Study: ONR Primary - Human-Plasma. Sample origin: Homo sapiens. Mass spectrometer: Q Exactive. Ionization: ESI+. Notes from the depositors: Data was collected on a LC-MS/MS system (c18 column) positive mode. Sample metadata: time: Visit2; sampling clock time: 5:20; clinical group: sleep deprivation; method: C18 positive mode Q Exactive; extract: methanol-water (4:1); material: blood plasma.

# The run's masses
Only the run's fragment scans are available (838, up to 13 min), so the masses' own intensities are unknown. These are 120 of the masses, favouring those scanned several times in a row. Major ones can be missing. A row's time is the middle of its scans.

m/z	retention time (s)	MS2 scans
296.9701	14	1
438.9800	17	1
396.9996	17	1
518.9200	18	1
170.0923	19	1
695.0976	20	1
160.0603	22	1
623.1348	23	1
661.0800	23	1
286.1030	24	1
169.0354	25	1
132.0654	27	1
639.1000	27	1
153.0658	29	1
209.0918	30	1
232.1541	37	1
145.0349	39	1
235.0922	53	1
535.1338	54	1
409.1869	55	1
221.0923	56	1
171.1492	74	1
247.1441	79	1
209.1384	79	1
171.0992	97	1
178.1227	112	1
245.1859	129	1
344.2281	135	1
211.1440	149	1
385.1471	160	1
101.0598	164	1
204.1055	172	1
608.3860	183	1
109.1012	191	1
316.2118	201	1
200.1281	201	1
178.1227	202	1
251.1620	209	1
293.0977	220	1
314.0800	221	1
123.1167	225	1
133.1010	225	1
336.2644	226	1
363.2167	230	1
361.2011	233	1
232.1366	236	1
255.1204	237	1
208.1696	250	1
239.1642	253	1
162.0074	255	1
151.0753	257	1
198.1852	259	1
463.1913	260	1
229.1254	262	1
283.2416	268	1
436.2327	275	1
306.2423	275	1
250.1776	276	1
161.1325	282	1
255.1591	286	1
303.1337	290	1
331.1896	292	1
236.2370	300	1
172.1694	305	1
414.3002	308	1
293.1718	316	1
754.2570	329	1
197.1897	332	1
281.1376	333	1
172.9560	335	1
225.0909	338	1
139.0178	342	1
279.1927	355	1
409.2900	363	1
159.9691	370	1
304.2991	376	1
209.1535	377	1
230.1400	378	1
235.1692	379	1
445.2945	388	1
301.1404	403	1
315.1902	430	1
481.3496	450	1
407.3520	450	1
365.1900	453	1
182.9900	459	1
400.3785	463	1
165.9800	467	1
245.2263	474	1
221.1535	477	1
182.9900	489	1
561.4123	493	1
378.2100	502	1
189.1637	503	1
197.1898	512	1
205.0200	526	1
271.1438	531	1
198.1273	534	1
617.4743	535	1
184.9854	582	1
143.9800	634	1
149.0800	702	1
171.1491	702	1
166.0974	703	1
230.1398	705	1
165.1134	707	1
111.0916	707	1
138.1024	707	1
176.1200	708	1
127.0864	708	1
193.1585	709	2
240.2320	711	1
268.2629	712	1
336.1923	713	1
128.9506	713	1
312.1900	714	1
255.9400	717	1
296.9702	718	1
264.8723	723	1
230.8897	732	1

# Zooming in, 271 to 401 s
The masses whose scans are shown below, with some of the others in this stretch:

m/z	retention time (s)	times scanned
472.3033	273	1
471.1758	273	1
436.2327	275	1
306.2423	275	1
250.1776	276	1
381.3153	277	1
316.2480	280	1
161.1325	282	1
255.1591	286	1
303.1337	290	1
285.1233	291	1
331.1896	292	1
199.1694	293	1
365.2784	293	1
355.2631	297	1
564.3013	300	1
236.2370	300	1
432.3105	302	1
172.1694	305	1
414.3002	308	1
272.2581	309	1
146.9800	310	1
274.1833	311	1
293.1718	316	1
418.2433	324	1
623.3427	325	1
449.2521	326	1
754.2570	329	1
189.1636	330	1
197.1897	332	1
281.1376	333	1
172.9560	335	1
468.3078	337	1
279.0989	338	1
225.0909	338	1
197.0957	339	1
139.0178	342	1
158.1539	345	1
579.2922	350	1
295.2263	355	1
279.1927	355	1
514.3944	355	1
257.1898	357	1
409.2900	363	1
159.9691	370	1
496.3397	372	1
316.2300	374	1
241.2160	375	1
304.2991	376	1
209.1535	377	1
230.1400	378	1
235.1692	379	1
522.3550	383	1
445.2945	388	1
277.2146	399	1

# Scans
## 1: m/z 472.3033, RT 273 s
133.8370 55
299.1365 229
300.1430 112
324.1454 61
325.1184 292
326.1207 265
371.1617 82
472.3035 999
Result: Composition C26H43NNaO5+; not identified further. This ion alone may not settle the call.

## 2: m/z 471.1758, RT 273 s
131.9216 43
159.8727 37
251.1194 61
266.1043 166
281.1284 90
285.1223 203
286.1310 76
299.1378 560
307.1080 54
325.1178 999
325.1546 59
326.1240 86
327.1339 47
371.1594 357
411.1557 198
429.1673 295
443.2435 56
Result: Precursor loses C2H4O2 to 411.1557, C6H10O4 to 325.1178.

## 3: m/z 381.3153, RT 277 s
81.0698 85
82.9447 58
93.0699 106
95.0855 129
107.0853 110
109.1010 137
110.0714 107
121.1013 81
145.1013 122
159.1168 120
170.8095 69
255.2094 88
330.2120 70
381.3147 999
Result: Ion formula probably C27H41O+. Class: Steroids and steroid derivatives.
Chance of each structure:
C=C(C)CC=CC(C)C1CCC2C3=CC=C4CC(O)CCC4(C)C3CCC21C as [M+H]+, p=0.11
Secalciferol, C=C1CCC(O)CC1=CC=C1CCCC2(C)C1CCC2C(C)CCC(O)C(C)(C)O as [M+H-2H2O]+, p=0.08
epoxy-7alpha-hydroxycholesterol, CC(CCC1OC1(C)C)C1CCC2C3C(O)C=C4CC(O)CCC4(C)C3CCC12C as [M+H-2H2O]+, p=0.04
CC(C=CC1CC1C)C1CCC2C3=CC=C4CC(O)CCC4(C)C3CCC21C as [M+H]+, p=0.03
not listed, p=0.74
Peak formulas, by exact mass:
381.3147 C27H41O+ precursor
255.2094 C19H27+
159.1168 C12H15+
145.1013 C11H13+
121.1013 C9H13+
109.1010 C8H13+
107.0853 C8H11+
95.0855 C7H11+
93.0699 C7H9+
81.0698 C6H9+

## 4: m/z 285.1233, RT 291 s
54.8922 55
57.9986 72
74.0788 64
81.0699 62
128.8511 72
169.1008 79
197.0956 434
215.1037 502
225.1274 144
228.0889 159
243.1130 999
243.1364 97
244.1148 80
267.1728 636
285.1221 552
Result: C16H17N2O3+; most likely C16H16N2O3 as [M+H]+. No structure assigned.
Peak formulas, by exact mass:
285.1221 C16H17N2O3+ precursor
243.1130 C14H15N2O2+
228.0889 C13H12N2O2+•
197.0956 C14H13O+
169.1008 C13H13+
81.0699 C6H9+

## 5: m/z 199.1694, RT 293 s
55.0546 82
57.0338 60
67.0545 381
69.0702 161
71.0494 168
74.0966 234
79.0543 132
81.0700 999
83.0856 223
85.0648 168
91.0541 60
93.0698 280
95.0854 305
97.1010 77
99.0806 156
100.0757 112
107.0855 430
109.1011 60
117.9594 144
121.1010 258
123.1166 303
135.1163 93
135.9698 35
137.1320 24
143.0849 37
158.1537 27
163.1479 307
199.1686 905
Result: Composition C12H23O2+; not identified further.
Peak formulas, by exact mass:
199.1686 C12H23O2+ precursor
163.1479 C12H19+
135.1163 C10H15+
123.1166 C9H15+
121.1010 C9H13+
109.1011 C8H13+
107.0855 C8H11+
99.0806 C6H11O+
97.1010 C7H13+
95.0854 C7H11+
93.0698 C7H9+
91.0541 C7H7+
85.0648 C5H9O+
83.0856 C6H11+
81.0700 C6H9+
79.0543 C6H7+
71.0494 C4H7O+
69.0702 C5H9+
67.0545 C5H7+
57.0338 C3H5O+
55.0546 C4H7+

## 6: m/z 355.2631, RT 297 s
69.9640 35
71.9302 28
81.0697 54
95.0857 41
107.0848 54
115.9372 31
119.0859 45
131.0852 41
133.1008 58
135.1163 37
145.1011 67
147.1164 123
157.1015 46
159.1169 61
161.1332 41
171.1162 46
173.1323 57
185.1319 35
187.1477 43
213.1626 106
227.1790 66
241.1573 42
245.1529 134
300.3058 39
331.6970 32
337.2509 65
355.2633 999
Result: C24H35O2+; most likely C24H38O4 as [M+H-2H2O]+. No structure assigned. Class: Steroids and steroid derivatives.
Peak formulas, by exact mass:
355.2633 C24H35O2+ precursor
245.1529 C16H21O2+
227.1790 C17H23+
187.1477 C14H19+
185.1319 C14H17+
173.1323 C13H17+
171.1162 C13H15+
161.1332 C12H17+
159.1169 C12H15+
157.1015 C12H13+
147.1164 C11H15+
145.1011 C11H13+
135.1163 C10H15+
133.1008 C10H13+
131.0852 C10H11+
119.0859 C9H11+
107.0848 C8H11+
95.0857 C7H11+
81.0697 C6H9+

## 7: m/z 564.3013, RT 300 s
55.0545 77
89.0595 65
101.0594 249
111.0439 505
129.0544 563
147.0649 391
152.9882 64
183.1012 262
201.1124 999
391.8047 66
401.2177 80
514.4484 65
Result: Composition C26H46NO12+; not identified further. Class: Carboxylic acids and derivatives.
Peak formulas, by exact mass:
401.2177 C20H33O8+
201.1124 C10H17O4+
183.1012 C10H15O3+
147.0649 C6H11O4+
129.0544 C6H9O3+
111.0439 C6H7O2+
101.0594 C5H9O2+
89.0595 C4H9O2+
55.0545 C4H7+

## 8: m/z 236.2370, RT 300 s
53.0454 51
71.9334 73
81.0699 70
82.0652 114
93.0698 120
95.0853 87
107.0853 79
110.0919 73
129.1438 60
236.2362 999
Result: Composition C16H30N+; not identified further.
Chance of each structure for C16H29N [M+H]+:
Gephyrotoxin 235b', C=CCCCCCC1CCC(C)C2CCCN12, p=0.07
CCCCC(C)C=C1CC(C)C2CCCN2C1 (in silico), p=0.03
not listed, p=0.90
Peak formulas, by exact mass:
236.2362 C16H30N+ precursor
107.0853 C8H11+
95.0853 C7H11+
93.0698 C7H9+
82.0652 C5H8N+
81.0699 C6H9+

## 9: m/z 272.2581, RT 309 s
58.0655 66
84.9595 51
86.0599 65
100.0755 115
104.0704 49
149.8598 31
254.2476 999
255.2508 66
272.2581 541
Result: C16H34NO2+; most likely C16H33NO2 as [M+H]+. No structure assigned.
Chance of each structure for C16H33NO2 [M+H]+:
CCCCCCCCCCCCN1CCOC(O)C1 (in silico), p=0.11
not listed, p=0.89
Peak formulas, by exact mass:
272.2581 C16H34NO2+ precursor
254.2476 C16H32NO+
104.0704 C4H10NO2+
100.0755 C5H10NO+
86.0599 C4H8NO+
58.0655 C3H8N+

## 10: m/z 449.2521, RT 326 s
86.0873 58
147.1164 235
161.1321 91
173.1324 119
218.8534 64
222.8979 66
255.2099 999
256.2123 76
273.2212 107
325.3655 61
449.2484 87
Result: Composition C25H37O7+; not identified further. Class: Steroids and steroid derivatives.
Peak formulas, by exact mass:
449.2484 C25H37O7+ precursor
273.2212 C19H29O+
255.2099 C19H27+
173.1324 C13H17+
161.1321 C12H17+
147.1164 C11H15+

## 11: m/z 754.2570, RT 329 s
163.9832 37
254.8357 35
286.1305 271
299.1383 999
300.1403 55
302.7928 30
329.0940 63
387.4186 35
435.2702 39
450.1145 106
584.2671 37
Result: Formula candidates: C38H41N3NaO12+, score 0.08.

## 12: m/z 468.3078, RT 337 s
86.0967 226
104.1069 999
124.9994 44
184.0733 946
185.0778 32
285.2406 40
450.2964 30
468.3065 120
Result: Fragments are those of a lysophosphatidylcholine. Mass fits LPC 14:0, C22H46NO7P, as [M+H]+.
Peak formulas, by exact mass:
468.3065 C22H47NO7P+ precursor
184.0733 C5H15NO4P+
124.9994 C2H6O4P+
104.1069 C5H14NO+
86.0967 C5H12N+

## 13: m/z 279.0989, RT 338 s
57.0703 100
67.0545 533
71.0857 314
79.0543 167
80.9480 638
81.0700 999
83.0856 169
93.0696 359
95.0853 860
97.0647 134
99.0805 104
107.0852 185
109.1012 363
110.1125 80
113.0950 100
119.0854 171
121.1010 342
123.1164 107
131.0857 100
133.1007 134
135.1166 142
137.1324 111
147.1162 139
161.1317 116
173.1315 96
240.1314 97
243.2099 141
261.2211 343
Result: Small ions: 137.1324 C10H17+, 135.1166 C10H15+, 133.1007 C10H13+, 131.0857 C10H11+, 123.1164 C9H15+, 121.1010 C9H13+, 119.0854 C9H11+, 109.1012 C8H13+, 107.0852 C8H11+, 99.0805 C6H11O+, 97.0647 C6H9O+, 95.0853 C7H11+, 93.0696 C7H9+, 83.0856 C6H11+, 81.0700 C6H9+, 79.0543 C6H7+, 71.0857 C5H11+, 67.0545 C5H7+, 57.0703 C4H9+.

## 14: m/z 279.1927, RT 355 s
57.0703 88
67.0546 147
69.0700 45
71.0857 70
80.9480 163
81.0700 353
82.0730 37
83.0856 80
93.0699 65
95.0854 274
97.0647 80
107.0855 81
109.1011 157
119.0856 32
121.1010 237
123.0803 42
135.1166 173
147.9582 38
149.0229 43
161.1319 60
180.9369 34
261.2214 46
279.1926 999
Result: Ion formula probably C15H28NaO3+.
Peak formulas, by exact mass:
279.1926 C15H28NaO3+ precursor
161.1319 C12H17+
135.1166 C10H15+
123.0803 C8H11O+
121.1010 C9H13+
119.0856 C9H11+
109.1011 C8H13+
107.0855 C8H11+
97.0647 C6H9O+
95.0854 C7H11+
93.0699 C7H9+
83.0856 C6H11+
81.0700 C6H9+
71.0857 C5H11+
69.0700 C5H9+
67.0546 C5H7+
57.0703 C4H9+

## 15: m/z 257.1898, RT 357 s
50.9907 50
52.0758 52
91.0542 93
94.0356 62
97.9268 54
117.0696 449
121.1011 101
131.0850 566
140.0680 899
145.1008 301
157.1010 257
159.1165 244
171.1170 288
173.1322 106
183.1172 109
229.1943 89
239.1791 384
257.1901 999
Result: Ion formula probably C18H25O+.
Chance of each structure for C18H24O [M+H]+:
Cc1ccc2c(c1)C1(C)CCCC(C)(C=O)C1CC2, p=0.10
Cc1ccc2c(c1)CCC1C(C)(C)C(=O)CCC21C (in silico), p=0.06
Cc1ccc2c(c1)CCC1C(C)(C=O)CCCC21C (in silico), p=0.04
Cc1ccc2c(c1)C1(C)CCC(=O)C(C)(C)C1CC2 (in silico), p=0.03
not listed, p=0.77
Peak formulas, by exact mass:
257.1901 C18H25O+ precursor
239.1791 C18H23+
229.1943 C17H25+
183.1172 C14H15+
173.1322 C13H17+
171.1170 C13H15+
159.1165 C12H15+
157.1010 C12H13+
145.1008 C11H13+
131.0850 C10H11+
121.1011 C9H13+
117.0696 C9H9+
91.0542 C7H7+

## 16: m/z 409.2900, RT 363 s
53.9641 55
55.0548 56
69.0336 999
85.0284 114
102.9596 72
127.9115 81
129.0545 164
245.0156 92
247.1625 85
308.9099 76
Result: Small ions: 129.0545 C6H9O3+, 85.0284 C4H5O2+, 69.0336 C4H5O+, 55.0548 C4H7+. Formula candidates: C19H41N2O7+, score 0.12.

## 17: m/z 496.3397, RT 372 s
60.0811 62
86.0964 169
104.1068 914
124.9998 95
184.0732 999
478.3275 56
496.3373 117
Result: LPC 16:0, C24H50NO7P, [M+H]+; lysophosphatidylcholine by its class-specific fragments. Branching and the place of the chain on the backbone are not determined.
Peak formulas, by exact mass:
496.3373 C24H51NO7P+ precursor
478.3275 C24H49NO6P+
184.0732 C5H15NO4P+
124.9998 C2H6O4P+
104.1068 C5H14NO+
86.0964 C5H12N+
60.0811 C3H10N+

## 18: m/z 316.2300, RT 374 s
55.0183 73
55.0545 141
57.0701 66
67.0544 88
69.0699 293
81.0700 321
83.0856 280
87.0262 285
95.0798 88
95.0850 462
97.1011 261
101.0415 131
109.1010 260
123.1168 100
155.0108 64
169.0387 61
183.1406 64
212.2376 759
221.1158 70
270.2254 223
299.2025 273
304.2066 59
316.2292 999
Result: C17H34NO2S+; most likely C17H33NO2S as [M+H]+. No structure assigned. Class: Carboxylic acids and derivatives.
Chance of each structure for C17H33NO2S [M+H]+:
2-tridecyl-1,3-thiazolidine-4-carboxylic acid, CCCCCCCCCCCCCC1NC(C(=O)O)CS1, p=0.42
not listed, p=0.58
Peak formulas, by exact mass:
316.2292 C17H34NO2S+ precursor
299.2025 C17H31O2S+
270.2254 C16H32NS+
212.2376 C14H30N+
123.1168 C9H15+
109.1010 C8H13+
101.0415 C5H9S+
97.1011 C7H13+
95.0850 C7H11+
87.0262 C4H7S+
83.0856 C6H11+
81.0700 C6H9+
69.0699 C5H9+
67.0544 C5H7+
57.0701 C4H9+
55.0545 C4H7+
55.0183 C3H3O+

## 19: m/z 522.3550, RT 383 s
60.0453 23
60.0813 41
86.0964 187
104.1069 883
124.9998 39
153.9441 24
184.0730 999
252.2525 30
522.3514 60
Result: Lipid: LPC 18:1 (C26H52NO7P, [M+H]+).
Peak formulas, by exact mass:
522.3514 C26H53NO7P+ precursor
184.0730 C5H15NO4P+
104.1069 C5H14NO+
86.0964 C5H12N+
60.0813 C3H10N+

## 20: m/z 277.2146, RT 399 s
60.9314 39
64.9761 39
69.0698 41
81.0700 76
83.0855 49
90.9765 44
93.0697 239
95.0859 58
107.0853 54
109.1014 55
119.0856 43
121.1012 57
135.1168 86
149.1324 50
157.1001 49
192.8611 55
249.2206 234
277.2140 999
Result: Precursor loses CO to 249.2206. Small ions: 149.1324 C11H17+, 135.1168 C10H15+, 121.1012 C9H13+, 119.0856 C9H11+, 109.1014 C8H13+, 107.0853 C8H11+, 95.0859 C7H11+, 93.0697 C7H9+, 83.0855 C6H11+, 81.0700 C6H9+, 69.0698 C5H9+.

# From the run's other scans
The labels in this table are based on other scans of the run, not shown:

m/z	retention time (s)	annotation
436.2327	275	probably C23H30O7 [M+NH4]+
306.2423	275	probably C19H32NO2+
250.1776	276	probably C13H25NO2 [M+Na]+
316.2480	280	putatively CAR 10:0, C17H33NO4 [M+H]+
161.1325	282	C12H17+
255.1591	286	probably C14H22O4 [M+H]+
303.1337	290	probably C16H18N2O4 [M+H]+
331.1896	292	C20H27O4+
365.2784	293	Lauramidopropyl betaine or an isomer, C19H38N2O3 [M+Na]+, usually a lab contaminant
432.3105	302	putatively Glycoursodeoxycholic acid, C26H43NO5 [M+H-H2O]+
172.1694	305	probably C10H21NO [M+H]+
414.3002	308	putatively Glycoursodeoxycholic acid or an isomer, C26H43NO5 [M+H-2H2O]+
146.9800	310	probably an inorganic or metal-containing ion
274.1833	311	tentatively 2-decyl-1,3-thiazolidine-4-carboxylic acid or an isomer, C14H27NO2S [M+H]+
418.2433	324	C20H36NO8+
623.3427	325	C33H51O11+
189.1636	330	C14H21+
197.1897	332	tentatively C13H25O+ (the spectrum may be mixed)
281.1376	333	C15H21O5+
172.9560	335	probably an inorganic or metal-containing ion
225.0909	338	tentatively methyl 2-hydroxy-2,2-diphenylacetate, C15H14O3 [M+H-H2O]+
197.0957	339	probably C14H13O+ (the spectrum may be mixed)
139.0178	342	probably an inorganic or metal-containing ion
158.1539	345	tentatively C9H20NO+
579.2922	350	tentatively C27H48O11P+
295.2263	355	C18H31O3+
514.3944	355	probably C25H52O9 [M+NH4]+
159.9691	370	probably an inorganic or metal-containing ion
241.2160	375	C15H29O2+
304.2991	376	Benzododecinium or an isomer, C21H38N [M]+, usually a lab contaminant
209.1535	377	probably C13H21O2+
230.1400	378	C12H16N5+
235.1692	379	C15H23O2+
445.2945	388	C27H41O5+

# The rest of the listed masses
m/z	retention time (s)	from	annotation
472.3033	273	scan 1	probably C26H43NNaO5+
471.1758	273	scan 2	no label
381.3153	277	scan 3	tentatively C27H41O+
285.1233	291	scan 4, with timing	probably [M+H-H2O]+ of the molecule that gives 303.1337 (C16H18N2O4)
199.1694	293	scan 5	C12H23O2+
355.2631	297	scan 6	probably C24H38O4 [M+H-2H2O]+
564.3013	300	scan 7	C26H46NO12+
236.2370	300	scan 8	C16H30N+
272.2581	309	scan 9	probably C16H33NO2 [M+H]+
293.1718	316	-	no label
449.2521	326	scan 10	C25H37O7+
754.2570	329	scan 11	no label
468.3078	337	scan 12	LPC 14:0, C22H46NO7P [M+H]+
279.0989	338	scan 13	no label
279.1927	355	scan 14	tentatively C15H28NaO3+
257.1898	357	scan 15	tentatively C18H25O+
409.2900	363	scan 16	no label
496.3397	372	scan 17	LPC 16:0, C24H50NO7P [M+H]+
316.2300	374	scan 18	probably C17H33NO2S [M+H]+
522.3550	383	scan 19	LPC 18:1, C26H52NO7P [M+H]+
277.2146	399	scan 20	no label

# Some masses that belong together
- At 290 s, 2 masses probably come from one molecule, C16H18N2O4: 303.1337 [M+H]+ and 285.1233 [M+H-H2O]+.